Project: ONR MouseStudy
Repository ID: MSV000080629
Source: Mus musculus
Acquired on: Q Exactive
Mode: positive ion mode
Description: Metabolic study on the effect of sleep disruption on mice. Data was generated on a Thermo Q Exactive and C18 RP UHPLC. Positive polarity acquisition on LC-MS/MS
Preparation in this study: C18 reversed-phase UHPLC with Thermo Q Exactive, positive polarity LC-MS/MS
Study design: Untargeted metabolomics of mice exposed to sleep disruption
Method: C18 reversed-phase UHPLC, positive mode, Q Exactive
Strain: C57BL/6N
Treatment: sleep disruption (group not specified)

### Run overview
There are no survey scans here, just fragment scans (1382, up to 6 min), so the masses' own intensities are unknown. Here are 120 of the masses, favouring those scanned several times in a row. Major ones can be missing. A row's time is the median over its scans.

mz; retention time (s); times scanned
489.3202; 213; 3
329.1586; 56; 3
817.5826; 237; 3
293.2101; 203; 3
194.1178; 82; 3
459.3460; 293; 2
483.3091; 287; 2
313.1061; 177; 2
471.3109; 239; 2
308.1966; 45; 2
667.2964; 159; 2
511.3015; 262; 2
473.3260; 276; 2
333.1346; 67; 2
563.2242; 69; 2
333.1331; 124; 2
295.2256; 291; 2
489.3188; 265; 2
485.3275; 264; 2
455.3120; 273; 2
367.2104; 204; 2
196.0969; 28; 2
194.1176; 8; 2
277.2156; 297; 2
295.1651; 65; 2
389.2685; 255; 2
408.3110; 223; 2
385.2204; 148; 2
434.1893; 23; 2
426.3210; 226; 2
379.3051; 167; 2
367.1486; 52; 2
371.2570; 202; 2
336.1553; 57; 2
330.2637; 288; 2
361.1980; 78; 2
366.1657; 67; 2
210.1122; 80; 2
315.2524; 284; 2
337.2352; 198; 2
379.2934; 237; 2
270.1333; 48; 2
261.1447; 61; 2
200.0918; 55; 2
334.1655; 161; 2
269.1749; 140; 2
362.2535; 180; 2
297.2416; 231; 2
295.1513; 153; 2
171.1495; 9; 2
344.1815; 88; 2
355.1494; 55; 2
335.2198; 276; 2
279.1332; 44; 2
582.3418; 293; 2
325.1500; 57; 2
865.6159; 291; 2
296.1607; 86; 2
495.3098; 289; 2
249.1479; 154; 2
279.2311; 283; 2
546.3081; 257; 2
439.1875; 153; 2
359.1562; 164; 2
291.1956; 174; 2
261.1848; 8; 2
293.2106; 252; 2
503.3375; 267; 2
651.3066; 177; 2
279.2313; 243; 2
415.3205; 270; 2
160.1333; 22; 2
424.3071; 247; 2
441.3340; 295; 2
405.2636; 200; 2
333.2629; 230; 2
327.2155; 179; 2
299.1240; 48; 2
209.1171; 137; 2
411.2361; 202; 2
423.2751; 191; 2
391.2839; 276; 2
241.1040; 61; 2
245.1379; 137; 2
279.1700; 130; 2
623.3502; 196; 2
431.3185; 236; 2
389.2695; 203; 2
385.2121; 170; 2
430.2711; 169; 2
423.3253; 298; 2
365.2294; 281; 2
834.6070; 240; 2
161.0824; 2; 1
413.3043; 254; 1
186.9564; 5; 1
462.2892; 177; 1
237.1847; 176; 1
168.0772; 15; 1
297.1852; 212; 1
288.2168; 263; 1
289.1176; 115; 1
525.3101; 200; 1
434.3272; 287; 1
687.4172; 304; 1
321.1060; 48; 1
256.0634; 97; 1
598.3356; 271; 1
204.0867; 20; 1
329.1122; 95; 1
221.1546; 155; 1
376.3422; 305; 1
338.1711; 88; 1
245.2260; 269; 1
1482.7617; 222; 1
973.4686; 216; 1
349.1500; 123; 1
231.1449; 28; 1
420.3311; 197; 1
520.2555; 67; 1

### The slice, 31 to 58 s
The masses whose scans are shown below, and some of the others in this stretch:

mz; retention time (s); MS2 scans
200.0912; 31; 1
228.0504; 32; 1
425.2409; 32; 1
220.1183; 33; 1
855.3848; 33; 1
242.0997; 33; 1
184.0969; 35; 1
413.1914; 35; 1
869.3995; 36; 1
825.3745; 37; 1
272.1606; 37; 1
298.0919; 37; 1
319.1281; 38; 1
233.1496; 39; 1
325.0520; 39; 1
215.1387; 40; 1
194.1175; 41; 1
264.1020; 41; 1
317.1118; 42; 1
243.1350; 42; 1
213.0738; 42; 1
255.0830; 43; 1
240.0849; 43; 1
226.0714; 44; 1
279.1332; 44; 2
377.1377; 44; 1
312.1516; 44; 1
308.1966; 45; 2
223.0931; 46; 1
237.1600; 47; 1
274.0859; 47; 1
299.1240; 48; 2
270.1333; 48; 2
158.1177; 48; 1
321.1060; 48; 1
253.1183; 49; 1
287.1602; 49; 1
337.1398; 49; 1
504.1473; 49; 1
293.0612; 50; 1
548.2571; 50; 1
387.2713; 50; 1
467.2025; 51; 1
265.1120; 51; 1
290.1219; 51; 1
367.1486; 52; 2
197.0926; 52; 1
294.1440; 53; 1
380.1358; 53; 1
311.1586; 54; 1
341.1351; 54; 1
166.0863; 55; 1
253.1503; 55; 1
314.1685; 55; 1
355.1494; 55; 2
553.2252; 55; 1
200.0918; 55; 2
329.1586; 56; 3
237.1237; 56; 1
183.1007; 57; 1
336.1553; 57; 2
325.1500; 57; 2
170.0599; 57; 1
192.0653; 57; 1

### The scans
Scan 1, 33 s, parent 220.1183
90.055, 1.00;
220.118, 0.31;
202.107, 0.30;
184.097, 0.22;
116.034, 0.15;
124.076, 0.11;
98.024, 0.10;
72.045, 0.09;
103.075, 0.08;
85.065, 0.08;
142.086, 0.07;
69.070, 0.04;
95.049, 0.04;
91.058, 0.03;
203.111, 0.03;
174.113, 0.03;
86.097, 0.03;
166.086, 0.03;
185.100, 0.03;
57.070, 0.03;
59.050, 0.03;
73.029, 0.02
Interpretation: Neutral formula C9H17NO5 ([M+H]+); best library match pantothenic acid, SMILES CC(C)(CO)C(O)C(=O)NCCC(=O)O.

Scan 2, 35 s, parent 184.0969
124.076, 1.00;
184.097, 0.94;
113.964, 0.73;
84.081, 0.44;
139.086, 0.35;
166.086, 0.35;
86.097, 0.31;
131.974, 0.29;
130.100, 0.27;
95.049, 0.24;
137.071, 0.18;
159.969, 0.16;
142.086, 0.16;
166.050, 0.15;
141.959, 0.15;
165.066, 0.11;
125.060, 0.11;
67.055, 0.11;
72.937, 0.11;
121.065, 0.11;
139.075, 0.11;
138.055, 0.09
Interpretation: Appears at about the same time as scan 1, and together they fit one molecule, C9H17NO5, as [M+H]+ there and [M+H-2H2O]+ here. That would make the ion C9H14NO3+.

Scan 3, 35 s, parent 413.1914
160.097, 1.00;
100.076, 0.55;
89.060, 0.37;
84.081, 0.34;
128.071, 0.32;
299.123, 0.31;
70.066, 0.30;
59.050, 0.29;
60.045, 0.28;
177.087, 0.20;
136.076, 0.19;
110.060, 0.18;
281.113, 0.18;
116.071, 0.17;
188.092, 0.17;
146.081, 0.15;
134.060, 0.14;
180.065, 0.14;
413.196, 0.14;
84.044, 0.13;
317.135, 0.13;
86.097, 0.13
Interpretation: By mass alone: 89.060 C4H9O2+, 84.081 C5H10N+, 70.066 C4H8N+, 60.045 C2H6NO+, 59.050 C3H7O+. Possible markers: 89.060 (polyethylene glycol unit), 84.081 (lysine or pipecolate immonium), 70.066 (proline immonium). Tentative formulas, best first: C19H29N2O8+ 0.68. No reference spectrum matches.

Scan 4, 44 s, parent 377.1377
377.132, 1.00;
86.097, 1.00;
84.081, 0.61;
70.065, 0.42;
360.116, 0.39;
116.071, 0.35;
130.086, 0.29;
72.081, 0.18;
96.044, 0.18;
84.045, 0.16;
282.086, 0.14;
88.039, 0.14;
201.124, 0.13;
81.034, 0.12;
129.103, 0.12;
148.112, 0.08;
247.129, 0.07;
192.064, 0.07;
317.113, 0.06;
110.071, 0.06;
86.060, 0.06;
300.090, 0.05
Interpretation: By mass alone: 116.071 C5H10NO2+, 86.097 C5H12N+, 84.081 C5H10N+, 72.081 C4H10N+, 70.065 C4H8N+. Possible markers: 86.097 (leucine or isoleucine immonium), 84.081 (lysine or pipecolate immonium), 70.065 (proline immonium). Tentative formulas, best first: C15H25N2O7S+ 0.12. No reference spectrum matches.

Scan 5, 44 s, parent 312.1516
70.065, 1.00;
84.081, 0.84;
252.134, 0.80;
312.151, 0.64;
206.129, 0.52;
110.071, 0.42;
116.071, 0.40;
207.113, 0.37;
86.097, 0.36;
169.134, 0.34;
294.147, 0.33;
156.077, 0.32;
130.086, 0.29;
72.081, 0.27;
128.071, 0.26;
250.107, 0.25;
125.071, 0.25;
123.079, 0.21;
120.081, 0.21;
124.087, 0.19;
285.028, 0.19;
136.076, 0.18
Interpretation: Likely formula C12H23N3O5 ([M+Na]+, ion C12H23N3NaO5+). This ion alone may not settle the call. (p = 0.78)

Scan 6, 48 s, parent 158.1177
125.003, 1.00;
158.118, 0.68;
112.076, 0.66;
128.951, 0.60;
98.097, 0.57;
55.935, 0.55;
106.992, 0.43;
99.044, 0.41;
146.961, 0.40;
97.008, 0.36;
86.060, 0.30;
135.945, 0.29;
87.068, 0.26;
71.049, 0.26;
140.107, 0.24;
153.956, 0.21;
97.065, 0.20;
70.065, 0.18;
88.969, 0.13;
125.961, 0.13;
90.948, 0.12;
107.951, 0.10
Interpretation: Losses from the precursor: H2O to 140.107, C2H6O to 112.076, C3H9N to 99.044, C2H4O2 to 98.097. Likely formula C8H15NO2 ([M+H]+, ion C8H16NO2+). Much of the strong signal is not assigned to this ion.

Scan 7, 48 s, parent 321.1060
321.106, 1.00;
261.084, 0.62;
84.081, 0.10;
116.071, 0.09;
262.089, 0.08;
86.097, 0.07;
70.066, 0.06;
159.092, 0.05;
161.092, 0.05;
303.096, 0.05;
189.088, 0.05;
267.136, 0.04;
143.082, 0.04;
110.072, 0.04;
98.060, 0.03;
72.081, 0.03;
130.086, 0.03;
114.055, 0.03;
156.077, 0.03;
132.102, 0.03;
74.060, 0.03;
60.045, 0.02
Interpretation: Losses from the precursor: C2H4O2 to 261.084. Best ion formula, uncertain: C13H18N2NaO6+. This ion alone may not settle the call. (p = 0.78)

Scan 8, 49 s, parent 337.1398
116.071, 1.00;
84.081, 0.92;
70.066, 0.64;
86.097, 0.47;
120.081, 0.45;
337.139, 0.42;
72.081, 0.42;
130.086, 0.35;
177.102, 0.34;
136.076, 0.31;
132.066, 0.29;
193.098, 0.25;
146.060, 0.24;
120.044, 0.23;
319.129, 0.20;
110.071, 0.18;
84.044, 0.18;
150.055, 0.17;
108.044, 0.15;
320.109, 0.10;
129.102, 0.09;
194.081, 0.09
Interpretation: Losses from the precursor: H2O to 319.129. Best ion formula, uncertain: C16H21N2O6+. This ion alone may not settle the call. (p = 0.65)

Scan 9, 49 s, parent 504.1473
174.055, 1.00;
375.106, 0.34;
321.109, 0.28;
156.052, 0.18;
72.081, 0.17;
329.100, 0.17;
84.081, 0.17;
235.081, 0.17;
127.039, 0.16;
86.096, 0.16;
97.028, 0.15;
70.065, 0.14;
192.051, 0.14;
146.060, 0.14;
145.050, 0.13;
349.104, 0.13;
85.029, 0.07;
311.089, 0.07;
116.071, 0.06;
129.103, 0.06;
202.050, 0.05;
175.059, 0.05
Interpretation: Losses from the precursor: C5H7NO3 to 375.106. Best ion formula, uncertain: C20H22N7O9+. (p = 0.66)

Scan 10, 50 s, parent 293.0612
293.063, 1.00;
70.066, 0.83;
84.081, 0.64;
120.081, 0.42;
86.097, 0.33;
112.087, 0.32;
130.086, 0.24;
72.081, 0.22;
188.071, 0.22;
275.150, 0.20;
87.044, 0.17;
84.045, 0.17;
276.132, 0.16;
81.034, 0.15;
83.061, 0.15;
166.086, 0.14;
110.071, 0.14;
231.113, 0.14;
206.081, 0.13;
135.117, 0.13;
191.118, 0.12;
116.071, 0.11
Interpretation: By mass alone: 120.081 C8H10N+, 86.097 C5H12N+, 84.081 C5H10N+, 72.081 C4H10N+, 70.066 C4H8N+. Possible markers: 120.081 (phenylalanine immonium), 86.097 (leucine or isoleucine immonium), 84.081 (lysine or pipecolate immonium). Formula: undetermined. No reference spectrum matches.

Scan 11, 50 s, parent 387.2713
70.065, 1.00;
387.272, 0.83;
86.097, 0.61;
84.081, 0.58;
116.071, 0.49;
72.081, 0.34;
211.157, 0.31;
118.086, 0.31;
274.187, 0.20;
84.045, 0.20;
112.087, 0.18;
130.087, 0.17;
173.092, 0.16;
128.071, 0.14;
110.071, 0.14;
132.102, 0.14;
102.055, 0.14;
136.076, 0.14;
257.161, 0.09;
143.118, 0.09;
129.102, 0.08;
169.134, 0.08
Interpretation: [M+H]+ of C17H34N6O4; a weak lead is isoleucylvalylarginine, CCC(C)C(N)C(=O)NC(C(=O)NC(CCCN=C(N)N)C(=O)O)C(C)C or something close to it. (p = 0.51)

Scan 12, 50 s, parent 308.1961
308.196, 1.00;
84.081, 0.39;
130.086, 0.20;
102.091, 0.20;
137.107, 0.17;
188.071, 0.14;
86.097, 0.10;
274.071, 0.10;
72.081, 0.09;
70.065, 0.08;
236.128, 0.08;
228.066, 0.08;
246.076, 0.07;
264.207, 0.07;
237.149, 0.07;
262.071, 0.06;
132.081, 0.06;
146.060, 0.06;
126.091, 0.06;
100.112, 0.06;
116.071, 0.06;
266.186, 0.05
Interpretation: Losses from the precursor: C2H2O to 266.186, CO2 to 264.207. Best ion formula, uncertain: C16H26N3O3+. A better scan would help confirm this. (p = 0.76)

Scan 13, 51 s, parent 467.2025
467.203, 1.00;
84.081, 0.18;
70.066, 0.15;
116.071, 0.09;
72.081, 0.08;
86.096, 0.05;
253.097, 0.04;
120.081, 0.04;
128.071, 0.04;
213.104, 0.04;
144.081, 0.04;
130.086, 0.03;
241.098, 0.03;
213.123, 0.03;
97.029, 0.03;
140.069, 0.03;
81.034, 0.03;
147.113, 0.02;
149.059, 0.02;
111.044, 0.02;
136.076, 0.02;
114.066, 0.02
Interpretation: By mass alone: 116.071 C5H10NO2+, 86.096 C5H12N+, 84.081 C5H10N+, 72.081 C4H10N+, 70.066 C4H8N+. Possible markers: 86.096 (leucine or isoleucine immonium), 84.081 (lysine or pipecolate immonium), 70.066 (proline immonium). Tentative formulas, best first: C22H31N2O9+ 0.14. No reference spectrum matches.

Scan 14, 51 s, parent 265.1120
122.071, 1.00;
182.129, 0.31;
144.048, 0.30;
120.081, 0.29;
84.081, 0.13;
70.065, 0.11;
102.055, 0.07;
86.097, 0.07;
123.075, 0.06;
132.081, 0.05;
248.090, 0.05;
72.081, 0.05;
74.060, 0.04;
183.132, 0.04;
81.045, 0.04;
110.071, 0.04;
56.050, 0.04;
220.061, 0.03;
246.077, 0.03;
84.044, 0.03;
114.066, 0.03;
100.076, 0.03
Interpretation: Best ion formula, uncertain: C12H17N4OS+. (p = 0.88) Likely class: Diazines.

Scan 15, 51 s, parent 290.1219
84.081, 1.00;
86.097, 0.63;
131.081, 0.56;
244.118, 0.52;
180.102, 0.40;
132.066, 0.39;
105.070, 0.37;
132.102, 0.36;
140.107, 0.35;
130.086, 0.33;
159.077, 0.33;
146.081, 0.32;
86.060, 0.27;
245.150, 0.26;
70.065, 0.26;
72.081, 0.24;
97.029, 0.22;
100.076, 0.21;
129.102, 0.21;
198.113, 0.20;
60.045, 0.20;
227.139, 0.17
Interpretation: Losses from the precursor: CH2O2 to 244.118. Best ion formula, uncertain: C12H20NO7+. A better scan would help confirm this. (p = 0.76)

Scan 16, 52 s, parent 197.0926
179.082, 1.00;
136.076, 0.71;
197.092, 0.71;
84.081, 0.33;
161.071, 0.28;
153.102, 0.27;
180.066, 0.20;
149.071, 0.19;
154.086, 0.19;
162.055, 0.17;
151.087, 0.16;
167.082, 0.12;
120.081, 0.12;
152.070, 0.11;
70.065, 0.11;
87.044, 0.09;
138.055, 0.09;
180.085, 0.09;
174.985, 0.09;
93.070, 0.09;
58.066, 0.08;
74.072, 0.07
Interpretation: Losses from the precursor: NH3 to 180.066, H2O to 179.082, 2 H2O to 161.071, CO2 to 153.102. Ion formula C9H13N2O3+; adduct and structure open. A better scan would help confirm this. (p = 0.93)

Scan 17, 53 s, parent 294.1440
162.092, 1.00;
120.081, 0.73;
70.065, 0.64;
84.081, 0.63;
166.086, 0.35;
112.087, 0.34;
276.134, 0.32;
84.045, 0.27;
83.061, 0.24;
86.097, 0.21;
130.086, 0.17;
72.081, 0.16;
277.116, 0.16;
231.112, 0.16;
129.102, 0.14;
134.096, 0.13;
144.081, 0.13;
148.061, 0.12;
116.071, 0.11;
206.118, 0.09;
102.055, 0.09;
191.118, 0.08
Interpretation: Losses from the precursor: H2O to 276.134. [M+H]+ of C14H19N3O4; a weak lead is Gln-Phe, NC(=O)CCC(N)C(=O)NC(Cc1ccccc1)C(=O)O or something close to it. (p = 0.60)

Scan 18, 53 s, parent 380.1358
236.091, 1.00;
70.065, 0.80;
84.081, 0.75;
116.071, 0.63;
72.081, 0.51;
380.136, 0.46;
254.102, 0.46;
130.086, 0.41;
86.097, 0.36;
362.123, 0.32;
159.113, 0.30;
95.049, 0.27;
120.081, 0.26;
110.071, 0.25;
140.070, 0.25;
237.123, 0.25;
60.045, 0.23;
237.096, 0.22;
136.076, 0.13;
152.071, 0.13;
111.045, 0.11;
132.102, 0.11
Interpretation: By mass alone: 116.071 C5H10NO2+, 86.097 C5H12N+, 84.081 C5H10N+, 72.081 C4H10N+, 70.065 C4H8N+. Possible markers: 86.097 (leucine or isoleucine immonium), 84.081 (lysine or pipecolate immonium), 70.065 (proline immonium). Formula: undetermined. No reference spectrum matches.

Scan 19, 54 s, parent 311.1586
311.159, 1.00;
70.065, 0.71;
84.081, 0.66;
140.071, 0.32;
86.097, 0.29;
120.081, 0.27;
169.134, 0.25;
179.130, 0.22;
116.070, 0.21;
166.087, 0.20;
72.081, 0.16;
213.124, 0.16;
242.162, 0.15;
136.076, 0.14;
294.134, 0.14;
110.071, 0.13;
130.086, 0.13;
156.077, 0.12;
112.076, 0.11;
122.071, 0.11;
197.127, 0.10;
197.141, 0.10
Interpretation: Best ion formula, uncertain: C15H23N2O5+. (p = 0.74)

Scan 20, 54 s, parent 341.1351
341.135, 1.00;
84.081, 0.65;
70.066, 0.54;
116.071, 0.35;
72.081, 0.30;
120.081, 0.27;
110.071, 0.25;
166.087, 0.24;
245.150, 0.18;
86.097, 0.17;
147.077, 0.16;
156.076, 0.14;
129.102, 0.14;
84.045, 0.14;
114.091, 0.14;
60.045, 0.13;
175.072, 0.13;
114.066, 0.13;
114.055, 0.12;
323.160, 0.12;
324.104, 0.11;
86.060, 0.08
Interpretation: Best ion formula, uncertain: C15H21N2O7+. The call may need more than this one scan. (p = 0.74)

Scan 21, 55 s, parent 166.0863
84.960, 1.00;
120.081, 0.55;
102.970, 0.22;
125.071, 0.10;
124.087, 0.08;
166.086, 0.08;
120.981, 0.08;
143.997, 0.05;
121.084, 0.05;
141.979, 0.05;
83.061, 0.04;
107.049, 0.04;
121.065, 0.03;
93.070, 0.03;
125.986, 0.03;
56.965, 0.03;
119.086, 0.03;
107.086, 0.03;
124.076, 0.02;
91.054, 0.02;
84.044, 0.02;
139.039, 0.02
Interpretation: Losses from the precursor: CH2O2 to 120.081. Ion formula C9H12NO2+; adduct and structure open. Possibly formed in the source. Much of the strong signal is not assigned to this ion.

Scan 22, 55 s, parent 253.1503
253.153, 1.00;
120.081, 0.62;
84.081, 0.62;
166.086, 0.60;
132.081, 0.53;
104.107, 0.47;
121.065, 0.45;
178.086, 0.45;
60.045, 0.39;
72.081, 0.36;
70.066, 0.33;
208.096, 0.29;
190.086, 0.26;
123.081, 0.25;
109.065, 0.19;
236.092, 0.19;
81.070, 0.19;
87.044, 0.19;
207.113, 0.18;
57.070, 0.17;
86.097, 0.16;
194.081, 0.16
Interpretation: Best ion formula, uncertain: C11H22N2NaO3+. A better scan would help confirm this. (p = 0.51)

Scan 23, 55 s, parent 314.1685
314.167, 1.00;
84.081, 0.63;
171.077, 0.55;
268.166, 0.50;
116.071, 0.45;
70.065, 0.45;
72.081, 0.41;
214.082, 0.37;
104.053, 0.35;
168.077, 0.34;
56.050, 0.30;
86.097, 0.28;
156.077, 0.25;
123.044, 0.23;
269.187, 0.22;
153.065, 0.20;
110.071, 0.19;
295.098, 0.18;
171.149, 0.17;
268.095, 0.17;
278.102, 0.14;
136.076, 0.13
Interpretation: By mass alone: 116.071 C5H10NO2+, 84.081 C5H10N+, 72.081 C4H10N+, 70.065 C4H8N+, 56.050 C3H6N+. Possible markers: 84.081 (lysine or pipecolate immonium), 70.065 (proline immonium). Formula: undetermined. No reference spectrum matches.

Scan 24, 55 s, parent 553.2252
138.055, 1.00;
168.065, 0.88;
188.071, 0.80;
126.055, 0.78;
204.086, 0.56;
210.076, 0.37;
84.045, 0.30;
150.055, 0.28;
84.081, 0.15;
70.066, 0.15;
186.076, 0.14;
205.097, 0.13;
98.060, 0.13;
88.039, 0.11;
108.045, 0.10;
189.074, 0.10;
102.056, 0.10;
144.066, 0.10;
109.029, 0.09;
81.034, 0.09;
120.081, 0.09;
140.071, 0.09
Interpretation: Likely formula C22H36N2O14 ([M+H]+, ion C22H37N2O14+). (p = 0.77).
Structure candidates for C22H36N2O14 [M+H]+, most likely first: 0.15 COC(=O)C(C)OC1C(NC(C)=O)C(O)OC(COC(C)=O)C1OC1OC(CO)C(O)C(O)C1NC(C)=O (in silico); 0.85 other

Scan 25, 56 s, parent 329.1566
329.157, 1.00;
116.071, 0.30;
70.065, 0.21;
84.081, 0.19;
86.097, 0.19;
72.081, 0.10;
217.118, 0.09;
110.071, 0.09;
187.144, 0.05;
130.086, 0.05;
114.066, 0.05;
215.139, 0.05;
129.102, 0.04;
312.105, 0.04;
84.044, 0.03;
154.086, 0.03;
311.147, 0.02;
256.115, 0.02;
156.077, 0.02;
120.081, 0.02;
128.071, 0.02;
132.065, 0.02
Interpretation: By mass alone: 116.071 C5H10NO2+, 86.097 C5H12N+, 84.081 C5H10N+, 72.081 C4H10N+, 70.065 C4H8N+. Possible markers: 86.097 (leucine or isoleucine immonium), 84.081 (lysine or pipecolate immonium), 70.065 (proline immonium). Tentative formulas, best first: C12H21N6O5+ 0.26. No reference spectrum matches.

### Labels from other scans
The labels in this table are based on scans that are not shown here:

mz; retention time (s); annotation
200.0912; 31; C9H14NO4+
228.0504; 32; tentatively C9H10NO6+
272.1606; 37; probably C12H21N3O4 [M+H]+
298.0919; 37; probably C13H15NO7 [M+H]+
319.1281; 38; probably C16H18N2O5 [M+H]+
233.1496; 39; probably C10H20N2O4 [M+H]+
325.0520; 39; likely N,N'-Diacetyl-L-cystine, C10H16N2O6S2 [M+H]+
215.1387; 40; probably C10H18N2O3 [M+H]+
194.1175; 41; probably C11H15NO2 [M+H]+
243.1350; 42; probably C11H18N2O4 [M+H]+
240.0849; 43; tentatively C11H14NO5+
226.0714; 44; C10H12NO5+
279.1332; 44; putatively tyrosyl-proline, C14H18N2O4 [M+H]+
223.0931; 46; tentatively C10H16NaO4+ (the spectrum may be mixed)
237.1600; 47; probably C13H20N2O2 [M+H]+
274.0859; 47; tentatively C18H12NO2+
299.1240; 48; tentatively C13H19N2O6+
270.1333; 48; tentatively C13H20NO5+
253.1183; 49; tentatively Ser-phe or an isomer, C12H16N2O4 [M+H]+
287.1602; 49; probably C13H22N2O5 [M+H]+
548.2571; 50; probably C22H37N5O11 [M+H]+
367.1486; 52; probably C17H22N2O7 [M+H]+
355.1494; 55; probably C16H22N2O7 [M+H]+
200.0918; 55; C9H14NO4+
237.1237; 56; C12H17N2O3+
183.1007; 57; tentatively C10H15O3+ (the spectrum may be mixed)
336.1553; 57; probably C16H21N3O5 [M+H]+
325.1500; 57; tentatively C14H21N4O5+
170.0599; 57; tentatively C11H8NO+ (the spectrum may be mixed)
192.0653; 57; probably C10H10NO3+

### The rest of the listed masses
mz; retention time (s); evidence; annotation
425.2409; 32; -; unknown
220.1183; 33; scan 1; putatively pantothenic acid, C9H17NO5 [M+H]+
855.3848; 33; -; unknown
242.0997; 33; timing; probably [M+Na]+ of the molecule that gives 220.1183 (putatively pantothenic acid)
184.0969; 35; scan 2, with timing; probably [M+H-2H2O]+ of the molecule that gives 220.1183 (putatively pantothenic acid)
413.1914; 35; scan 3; unknown
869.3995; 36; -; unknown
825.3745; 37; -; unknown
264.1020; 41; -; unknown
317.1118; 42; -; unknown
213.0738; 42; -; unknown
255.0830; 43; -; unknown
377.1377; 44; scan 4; unknown
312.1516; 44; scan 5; probably C12H23N3O5 [M+Na]+
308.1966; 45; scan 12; tentatively C16H26N3O3+
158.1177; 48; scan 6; probably C8H15NO2 [M+H]+ (the spectrum may be mixed)
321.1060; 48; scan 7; tentatively C13H18N2NaO6+
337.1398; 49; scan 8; tentatively C16H21N2O6+
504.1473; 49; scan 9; tentatively C20H22N7O9+
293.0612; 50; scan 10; unknown
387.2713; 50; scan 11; tentatively isoleucylvalylarginine or an isomer, C17H34N6O4 [M+H]+
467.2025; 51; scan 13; unknown
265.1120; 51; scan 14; tentatively C12H17N4OS+
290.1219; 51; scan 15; tentatively C12H20NO7+
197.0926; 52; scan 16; probably C9H13N2O3+
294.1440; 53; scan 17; tentatively Gln-Phe or an isomer, C14H19N3O4 [M+H]+
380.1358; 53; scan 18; unknown
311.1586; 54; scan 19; tentatively C15H23N2O5+
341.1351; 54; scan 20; tentatively C15H21N2O7+
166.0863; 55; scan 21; probably C9H12NO2+ (the spectrum may be mixed)
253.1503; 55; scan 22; tentatively C11H22N2NaO3+
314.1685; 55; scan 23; unknown
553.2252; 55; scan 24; probably C22H36N2O14 [M+H]+
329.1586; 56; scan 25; unknown

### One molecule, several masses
- At 33 s, 3 masses probably come from one molecule, putatively pantothenic acid (C9H17NO5): 220.1183 [M+H]+, 242.0997 [M+Na]+ and 184.0969 [M+H-2H2O]+.